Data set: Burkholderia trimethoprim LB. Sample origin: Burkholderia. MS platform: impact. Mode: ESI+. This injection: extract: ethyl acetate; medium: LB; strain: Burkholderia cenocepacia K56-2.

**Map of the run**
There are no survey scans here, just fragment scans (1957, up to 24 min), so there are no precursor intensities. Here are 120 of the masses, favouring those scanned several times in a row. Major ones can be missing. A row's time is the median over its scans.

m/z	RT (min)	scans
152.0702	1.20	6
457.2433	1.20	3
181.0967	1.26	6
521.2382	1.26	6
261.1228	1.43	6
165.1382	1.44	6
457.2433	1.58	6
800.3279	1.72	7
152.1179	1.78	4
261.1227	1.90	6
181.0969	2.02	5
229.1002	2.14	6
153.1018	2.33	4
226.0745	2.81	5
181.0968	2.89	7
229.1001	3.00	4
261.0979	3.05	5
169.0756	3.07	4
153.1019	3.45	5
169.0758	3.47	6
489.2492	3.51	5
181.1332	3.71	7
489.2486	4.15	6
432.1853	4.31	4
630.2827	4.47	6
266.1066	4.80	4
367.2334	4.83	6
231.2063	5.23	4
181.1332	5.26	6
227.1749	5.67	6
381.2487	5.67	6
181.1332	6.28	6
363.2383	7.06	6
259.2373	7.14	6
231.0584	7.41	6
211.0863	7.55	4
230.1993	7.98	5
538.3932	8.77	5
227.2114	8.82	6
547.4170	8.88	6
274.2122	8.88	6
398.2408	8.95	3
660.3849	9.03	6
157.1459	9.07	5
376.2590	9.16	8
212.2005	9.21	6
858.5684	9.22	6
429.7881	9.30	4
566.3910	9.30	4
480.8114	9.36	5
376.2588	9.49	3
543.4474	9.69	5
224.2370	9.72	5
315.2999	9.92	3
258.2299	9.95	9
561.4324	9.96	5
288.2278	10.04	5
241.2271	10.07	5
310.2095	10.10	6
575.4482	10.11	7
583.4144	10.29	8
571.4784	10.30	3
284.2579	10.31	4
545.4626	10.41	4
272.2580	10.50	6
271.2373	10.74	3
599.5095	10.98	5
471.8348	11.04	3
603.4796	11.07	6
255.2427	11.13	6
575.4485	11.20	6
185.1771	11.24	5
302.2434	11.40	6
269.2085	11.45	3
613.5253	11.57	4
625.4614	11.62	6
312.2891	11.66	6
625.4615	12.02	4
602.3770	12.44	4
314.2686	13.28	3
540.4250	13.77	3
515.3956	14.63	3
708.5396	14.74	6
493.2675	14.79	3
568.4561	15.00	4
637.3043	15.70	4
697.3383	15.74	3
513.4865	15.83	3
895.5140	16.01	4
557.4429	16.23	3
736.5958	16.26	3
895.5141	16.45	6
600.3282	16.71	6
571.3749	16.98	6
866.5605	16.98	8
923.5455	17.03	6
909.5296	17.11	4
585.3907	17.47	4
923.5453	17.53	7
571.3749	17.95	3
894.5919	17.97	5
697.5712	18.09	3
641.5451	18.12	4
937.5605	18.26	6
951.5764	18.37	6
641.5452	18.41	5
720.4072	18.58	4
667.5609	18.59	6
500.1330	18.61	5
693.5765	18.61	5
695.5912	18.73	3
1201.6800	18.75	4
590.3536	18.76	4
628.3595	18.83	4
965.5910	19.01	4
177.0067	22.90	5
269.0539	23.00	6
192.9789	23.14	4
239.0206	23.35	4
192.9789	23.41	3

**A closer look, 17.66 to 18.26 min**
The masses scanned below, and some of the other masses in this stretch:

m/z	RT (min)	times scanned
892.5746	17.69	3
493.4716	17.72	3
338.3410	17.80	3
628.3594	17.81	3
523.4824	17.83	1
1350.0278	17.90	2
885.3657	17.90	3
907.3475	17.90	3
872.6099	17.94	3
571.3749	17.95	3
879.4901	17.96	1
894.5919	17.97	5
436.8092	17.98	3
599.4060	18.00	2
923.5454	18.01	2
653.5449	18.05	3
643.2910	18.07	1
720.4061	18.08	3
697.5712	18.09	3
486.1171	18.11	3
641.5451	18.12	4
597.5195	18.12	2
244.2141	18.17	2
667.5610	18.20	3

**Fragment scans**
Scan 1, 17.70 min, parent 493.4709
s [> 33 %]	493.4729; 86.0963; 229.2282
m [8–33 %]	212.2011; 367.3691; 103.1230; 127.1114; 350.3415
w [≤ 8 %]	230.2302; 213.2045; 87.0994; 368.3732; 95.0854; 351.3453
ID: Low-mass fragments fit 127.1114 C8H15O+, 103.1230 C5H15N2+, 86.0963 C5H12N+.

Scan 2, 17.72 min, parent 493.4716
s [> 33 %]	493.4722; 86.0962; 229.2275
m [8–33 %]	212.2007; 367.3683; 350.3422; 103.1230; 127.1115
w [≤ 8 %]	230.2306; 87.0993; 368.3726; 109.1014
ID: Ranked ion formulas (unconfirmed): C31H61N2O2+, score 0.64. If C31H61N2O2+: assigned ions: 367.3683 C23H47N2O+, 229.2275 C13H29N2O+, 212.2007 C13H26NO+, 86.0962 C5H12N+.

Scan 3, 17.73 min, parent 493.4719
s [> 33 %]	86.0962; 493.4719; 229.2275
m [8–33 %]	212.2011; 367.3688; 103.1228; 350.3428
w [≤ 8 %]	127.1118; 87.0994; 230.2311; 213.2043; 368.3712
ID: Ranked ion formulas (unconfirmed): C31H61N2O2+, score 0.76. If C31H61N2O2+: fragments: 367.3688 C23H47N2O+, 350.3428 C23H44NO+, 229.2275 C13H29N2O+, 212.2011 C13H26NO+, 103.1228 C5H15N2+, 86.0962 C5H12N+.

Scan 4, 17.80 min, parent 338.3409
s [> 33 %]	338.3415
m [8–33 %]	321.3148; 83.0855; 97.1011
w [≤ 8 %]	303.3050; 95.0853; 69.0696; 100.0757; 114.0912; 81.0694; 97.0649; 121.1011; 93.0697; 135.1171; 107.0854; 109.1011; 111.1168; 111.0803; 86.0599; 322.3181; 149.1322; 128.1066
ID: Peaks explained: 321.3148 C22H41O+, 83.0855 C6H11+. C22H44NO+; most likely C22H43NO as [M+H]+. No structure assigned. Class: Fatty Acyls.

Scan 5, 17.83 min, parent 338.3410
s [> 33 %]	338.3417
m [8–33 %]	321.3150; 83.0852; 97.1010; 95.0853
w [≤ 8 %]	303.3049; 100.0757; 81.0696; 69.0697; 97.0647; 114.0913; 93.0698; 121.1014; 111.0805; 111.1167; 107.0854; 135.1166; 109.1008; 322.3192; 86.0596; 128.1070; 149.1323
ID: Fragment formulas: 321.3150 C22H41O+, 83.0852 C6H11+. C22H44NO+; most likely C22H43NO as [M+H]+. No structure assigned.

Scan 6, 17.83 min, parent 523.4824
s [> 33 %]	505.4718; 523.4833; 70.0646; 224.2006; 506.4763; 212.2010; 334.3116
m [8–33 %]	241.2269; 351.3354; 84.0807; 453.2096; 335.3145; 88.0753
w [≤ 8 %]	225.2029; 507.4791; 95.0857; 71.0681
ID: Assigned ions: 505.4718 C32H61N2O2+, 70.0646 C4H8N+. Ion formula probably C32H63N2O3+.

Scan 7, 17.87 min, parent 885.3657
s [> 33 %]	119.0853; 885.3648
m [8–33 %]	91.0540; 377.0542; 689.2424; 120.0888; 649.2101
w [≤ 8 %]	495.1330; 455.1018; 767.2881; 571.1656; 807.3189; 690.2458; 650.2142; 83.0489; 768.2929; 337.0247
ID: Tentatively CC(C)(c1ccccc1)c1ccc(OP2(=O)OCC3(CO2)COP(=O)(Oc2ccc(C(C)(C)c4ccccc4)cc2C(C)(C)c2ccccc2)OC3)c(C(C)(C)c2ccccc2)c1 (C53H58O8P2, [M+H]+). A better scan would help confirm this.
Ranked candidates for C53H58O8P2 [M+H]+:
  CC(C)(c1ccccc1)c1ccc(OP2(=O)OCC3(CO2)COP(=O)(Oc2ccc(C(C)(C)c4ccccc4)cc2C(C)(C)c2ccccc2)OC3)c(C(C)(C)c2ccccc2)c1 0.52
  other 0.48

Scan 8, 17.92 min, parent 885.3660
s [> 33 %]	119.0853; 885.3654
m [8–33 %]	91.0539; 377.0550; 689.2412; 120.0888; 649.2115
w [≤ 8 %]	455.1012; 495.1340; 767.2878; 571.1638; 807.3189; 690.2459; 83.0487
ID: Tentatively CC(C)(c1ccccc1)c1ccc(OP2(=O)OCC3(CO2)COP(=O)(Oc2ccc(C(C)(C)c4ccccc4)cc2C(C)(C)c2ccccc2)OC3)c(C(C)(C)c2ccccc2)c1 (C53H58O8P2, [M+H]+). A better scan would help confirm this.
Ranked candidates for C53H58O8P2 [M+H]+:
  CC(C)(c1ccccc1)c1ccc(OP2(=O)OCC3(CO2)COP(=O)(Oc2ccc(C(C)(C)c4ccccc4)cc2C(C)(C)c2ccccc2)OC3)c(C(C)(C)c2ccccc2)c1 0.52
  other 0.48

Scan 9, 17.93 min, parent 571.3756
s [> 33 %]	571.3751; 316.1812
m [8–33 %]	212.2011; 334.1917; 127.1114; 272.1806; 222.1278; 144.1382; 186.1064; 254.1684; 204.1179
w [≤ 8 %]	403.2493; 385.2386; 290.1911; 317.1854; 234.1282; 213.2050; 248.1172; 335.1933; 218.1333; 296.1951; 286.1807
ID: Low-mass fragments fit 144.1382 C8H18NO+, 127.1114 C8H15O+.

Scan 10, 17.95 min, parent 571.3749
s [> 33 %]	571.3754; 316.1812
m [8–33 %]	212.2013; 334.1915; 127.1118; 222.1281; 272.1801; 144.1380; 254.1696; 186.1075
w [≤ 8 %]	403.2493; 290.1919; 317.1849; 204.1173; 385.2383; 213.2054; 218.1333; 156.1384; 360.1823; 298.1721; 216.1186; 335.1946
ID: Low-mass fragments fit 156.1384 C9H18NO+, 144.1380 C8H18NO+, 127.1118 C8H15O+.

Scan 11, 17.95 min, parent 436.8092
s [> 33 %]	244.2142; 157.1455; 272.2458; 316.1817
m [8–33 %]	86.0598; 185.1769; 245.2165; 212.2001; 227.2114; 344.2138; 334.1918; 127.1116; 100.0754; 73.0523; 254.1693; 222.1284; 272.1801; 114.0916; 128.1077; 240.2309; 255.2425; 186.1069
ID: Low-mass fragments fit 127.1116 C8H15O+, 114.0916 C6H12NO+, 100.0754 C5H10NO+, 86.0598 C4H8NO+.

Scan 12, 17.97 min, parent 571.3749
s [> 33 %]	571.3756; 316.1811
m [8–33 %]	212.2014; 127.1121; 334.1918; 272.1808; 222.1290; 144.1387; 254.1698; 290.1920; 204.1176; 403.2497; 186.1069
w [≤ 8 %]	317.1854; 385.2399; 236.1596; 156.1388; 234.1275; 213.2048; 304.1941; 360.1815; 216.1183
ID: Low-mass fragments fit 144.1387 C8H18NO+, 127.1121 C8H15O+.

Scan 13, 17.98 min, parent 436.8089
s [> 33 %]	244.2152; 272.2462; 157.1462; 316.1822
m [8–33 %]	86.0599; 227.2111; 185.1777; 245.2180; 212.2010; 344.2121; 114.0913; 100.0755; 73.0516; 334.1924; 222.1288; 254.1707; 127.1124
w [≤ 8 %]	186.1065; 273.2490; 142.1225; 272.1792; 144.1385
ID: Low-mass fragments fit 144.1385 C8H18NO+, 142.1225 C8H16NO+, 114.0913 C6H12NO+, 100.0755 C5H10NO+, 86.0599 C4H8NO+.

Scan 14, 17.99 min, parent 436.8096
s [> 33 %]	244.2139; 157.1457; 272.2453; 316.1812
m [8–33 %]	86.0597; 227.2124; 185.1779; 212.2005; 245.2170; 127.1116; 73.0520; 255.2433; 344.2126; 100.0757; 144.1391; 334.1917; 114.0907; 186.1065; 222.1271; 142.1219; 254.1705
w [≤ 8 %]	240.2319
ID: Low-mass fragments fit 127.1116 C8H15O+, 100.0757 C5H10NO+, 86.0597 C4H8NO+.

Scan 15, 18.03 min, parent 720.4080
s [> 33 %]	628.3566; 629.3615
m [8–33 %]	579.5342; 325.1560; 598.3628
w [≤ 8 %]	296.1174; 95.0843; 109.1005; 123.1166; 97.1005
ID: Low-mass fragments fit 123.1166 C9H15+, 97.1005 C7H13+.

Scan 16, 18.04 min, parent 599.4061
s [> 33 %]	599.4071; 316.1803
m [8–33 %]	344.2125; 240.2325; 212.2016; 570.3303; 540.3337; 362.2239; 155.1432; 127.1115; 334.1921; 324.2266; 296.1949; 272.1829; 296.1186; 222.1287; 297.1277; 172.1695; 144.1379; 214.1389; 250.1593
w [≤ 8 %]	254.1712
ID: Losses from the precursor: C3H9N to 540.3337. Low-mass fragments fit 172.1695 C10H22NO+, 155.1432 C10H19O+, 144.1379 C8H18NO+, 127.1115 C8H15O+.

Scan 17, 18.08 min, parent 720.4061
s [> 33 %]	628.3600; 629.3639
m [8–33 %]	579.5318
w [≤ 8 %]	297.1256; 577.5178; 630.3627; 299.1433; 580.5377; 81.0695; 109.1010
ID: Ranked ion formulas (unconfirmed): C35H63NO12P+, score 0.42. Low-mass fragments fit 81.0695 C6H9+.

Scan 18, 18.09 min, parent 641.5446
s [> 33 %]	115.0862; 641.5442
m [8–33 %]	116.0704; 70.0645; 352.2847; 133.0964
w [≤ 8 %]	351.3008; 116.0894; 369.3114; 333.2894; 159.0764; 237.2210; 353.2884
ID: Fragment formulas: 352.2847 C21H38NO3+, 116.0704 C5H10NO2+, 115.0862 C5H11N2O+, 70.0645 C4H8N+. C37H73N2O6+; most likely C37H72N2O6 as [M+H]+. No structure assigned. Class: Carboxylic acids and derivatives.

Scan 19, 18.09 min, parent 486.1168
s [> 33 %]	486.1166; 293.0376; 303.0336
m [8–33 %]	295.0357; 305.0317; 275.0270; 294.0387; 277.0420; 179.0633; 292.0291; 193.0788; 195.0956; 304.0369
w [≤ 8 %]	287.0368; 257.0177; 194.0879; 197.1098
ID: Ranked ion formulas (unconfirmed): C19H24N3O10S+, score 0.62. If right, neutral C19H23N3O10S, [M+H]+. If C19H24N3O10S+: peaks explained: 303.0336 C11H11O10+, 293.0376 C16H9N2O2S+.

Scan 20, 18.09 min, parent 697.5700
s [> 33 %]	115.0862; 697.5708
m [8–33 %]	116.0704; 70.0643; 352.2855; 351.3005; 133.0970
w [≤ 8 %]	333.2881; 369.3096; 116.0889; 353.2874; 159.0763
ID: Ion formula C40H77N2O7+; adduct and structure open. Class: Carboxylic acids and derivatives.

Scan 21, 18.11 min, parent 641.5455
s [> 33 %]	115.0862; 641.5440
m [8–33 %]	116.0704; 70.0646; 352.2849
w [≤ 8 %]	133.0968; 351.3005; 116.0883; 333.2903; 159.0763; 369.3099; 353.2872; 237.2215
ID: Peaks explained: 116.0704 C5H10NO2+, 115.0862 C5H11N2O+. C37H73N2O6+; most likely C37H72N2O6 as [M+H]+. No structure assigned. Class: Carboxylic acids and derivatives.

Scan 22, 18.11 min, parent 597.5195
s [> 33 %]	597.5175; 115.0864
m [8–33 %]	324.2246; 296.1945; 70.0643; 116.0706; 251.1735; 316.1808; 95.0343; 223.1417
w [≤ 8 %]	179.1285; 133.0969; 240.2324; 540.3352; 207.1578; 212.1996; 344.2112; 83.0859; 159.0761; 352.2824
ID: Fragments: 179.1285 C8H19O4+, 133.0969 C5H13N2O2+, 116.0706 C5H10NO2+, 115.0864 C5H11N2O+, 95.0343 C2H7O4+, 70.0643 C4H8N+. C35H69N2O5+; most likely C35H68N2O5 as [M+H]+. No structure assigned. Class: Carboxylic acids and derivatives.
Ranked candidates for C35H68N2O5 [M+H]+:
  NAOrn 14:0/16:0, CCCCCCCCCCCCCC(=O)OC(CCCCCCCC)CCCCCCC(=O)NC(CCCN)C(=O)O 0.08
  5-amino-2-(9-decanoyloxyicosanoylamino)pentanoic acid, CCCCCCCCCCCC(CCCCCCCC(=O)NC(CCCN)C(=O)O)OC(=O)CCCCCCCCC 0.04
  5-amino-2-(9-undecanoyloxynonadecanoylamino)pentanoic acid, CCCCCCCCCCC(=O)OC(CCCCCCCCCC)CCCCCCCC(=O)NC(CCCN)C(=O)O 0.03
  5-amino-2-(9-dodecanoyloxyoctadecanoylamino)pentanoic acid, CCCCCCCCCCCC(=O)OC(CCCCCCCCC)CCCCCCCC(=O)NC(CCCN)C(=O)O 0.03
  other 0.82

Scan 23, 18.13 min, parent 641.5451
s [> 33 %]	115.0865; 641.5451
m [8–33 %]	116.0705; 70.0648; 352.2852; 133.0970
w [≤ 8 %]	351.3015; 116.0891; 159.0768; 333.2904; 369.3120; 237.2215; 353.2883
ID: C37H73N2O6+; most likely C37H72N2O6 as [M+H]+. No structure assigned. Class: Carboxylic acids and derivatives.

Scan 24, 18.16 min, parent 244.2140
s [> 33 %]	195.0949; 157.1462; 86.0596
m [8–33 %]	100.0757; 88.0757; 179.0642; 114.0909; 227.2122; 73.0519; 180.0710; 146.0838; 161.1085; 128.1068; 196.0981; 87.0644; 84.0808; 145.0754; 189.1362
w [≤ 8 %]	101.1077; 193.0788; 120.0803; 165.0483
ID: Low-mass fragments fit 101.1077 C5H13N2+.

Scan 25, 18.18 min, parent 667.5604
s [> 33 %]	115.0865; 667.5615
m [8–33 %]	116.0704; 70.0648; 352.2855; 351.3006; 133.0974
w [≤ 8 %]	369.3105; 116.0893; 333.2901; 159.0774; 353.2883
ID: Peaks explained: 352.2855 C21H38NO3+, 116.0704 C5H10NO2+, 115.0865 C5H11N2O+, 70.0648 C4H8N+. C39H75N2O6+; most likely C39H74N2O6 as [M+H]+. No structure assigned.
Ranked candidates for C39H74N2O6 [M+H]+:
  CCCCCCC=CCCCCCCCC(O)CC(=O)OC(CCCCCCCCCCCCC)CC(=O)NC(CCCN)C(=O)O (in silico) 0.11
  other 0.89

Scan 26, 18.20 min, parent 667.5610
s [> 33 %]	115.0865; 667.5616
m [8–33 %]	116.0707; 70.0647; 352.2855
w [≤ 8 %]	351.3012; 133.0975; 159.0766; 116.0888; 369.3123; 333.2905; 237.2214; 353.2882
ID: Fragment formulas: 352.2855 C21H38NO3+, 116.0707 C5H10NO2+, 115.0865 C5H11N2O+, 70.0647 C4H8N+. C39H75N2O6+; most likely C39H74N2O6 as [M+H]+. No structure assigned. Class: Carboxylic acids and derivatives.
Ranked candidates for C39H74N2O6 [M+H]+:
  CCCCCCC=CCCCCCCCC(O)CC(=O)OC(CCCCCCCCCCCCC)CC(=O)NC(CCCN)C(=O)O (in silico) 0.11
  other 0.89

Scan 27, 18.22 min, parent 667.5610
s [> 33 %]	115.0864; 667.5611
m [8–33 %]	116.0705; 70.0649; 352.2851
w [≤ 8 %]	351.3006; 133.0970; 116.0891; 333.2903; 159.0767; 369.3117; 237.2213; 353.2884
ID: Fragments: 116.0705 C5H10NO2+, 115.0864 C5H11N2O+. C39H75N2O6+; most likely C39H74N2O6 as [M+H]+. No structure assigned. Class: Carboxylic acids and derivatives.
Ranked candidates for C39H74N2O6 [M+H]+:
  CCCCCCC=CCCCCCCCC(O)CC(=O)OC(CCCCCCCCCCCCC)CC(=O)NC(CCCN)C(=O)O (in silico) 0.11
  other 0.89

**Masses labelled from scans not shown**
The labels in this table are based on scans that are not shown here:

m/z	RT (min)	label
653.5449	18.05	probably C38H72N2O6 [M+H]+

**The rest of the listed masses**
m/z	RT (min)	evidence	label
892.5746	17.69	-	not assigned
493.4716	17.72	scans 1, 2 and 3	not assigned
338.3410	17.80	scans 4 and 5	probably C22H43NO [M+H]+
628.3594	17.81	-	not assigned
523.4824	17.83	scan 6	tentatively C32H63N2O3+
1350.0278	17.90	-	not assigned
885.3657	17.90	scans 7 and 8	tentatively CC(C)(c1ccccc1)c1ccc(OP2(=O)OCC3(CO2)COP(=O)(Oc2ccc(C(C)(C)c4ccccc4)cc2C(C)(C)c2ccccc2)OC3)c(C(C)(C)c2ccccc2)c1, C53H58O8P2 [M+H]+, usually a lab contaminant
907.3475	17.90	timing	probably [M+Na]+ of the molecule that gives 885.3657 (C53H58O8P2), usually a lab contaminant
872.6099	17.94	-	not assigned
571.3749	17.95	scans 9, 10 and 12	not assigned
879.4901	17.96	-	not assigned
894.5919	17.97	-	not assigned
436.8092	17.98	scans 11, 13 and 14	not assigned
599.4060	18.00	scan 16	not assigned
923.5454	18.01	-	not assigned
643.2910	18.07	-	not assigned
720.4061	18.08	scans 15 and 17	not assigned
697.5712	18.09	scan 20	C40H77N2O7+
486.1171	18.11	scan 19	not assigned
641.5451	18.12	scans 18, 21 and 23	probably C37H72N2O6 [M+H]+
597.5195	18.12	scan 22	probably C35H68N2O5 [M+H]+
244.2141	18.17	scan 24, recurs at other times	not assigned (perhaps background, or a peak's tail)
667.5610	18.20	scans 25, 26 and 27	probably C39H74N2O6 [M+H]+

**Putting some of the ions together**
- At 17.90 min, 2 masses probably come from one molecule, tentatively CC(C)(c1ccccc1)c1ccc(OP2(=O)OCC3(CO2)COP(=O)(Oc2ccc(C(C)(C)c4ccccc4)cc2C(C)(C)c2ccccc2)OC3)c(C(C)(C)c2ccccc2)c1 (C53H58O8P2), usually a lab contaminant: 885.3657 [M+H]+ and 907.3475 [M+Na]+.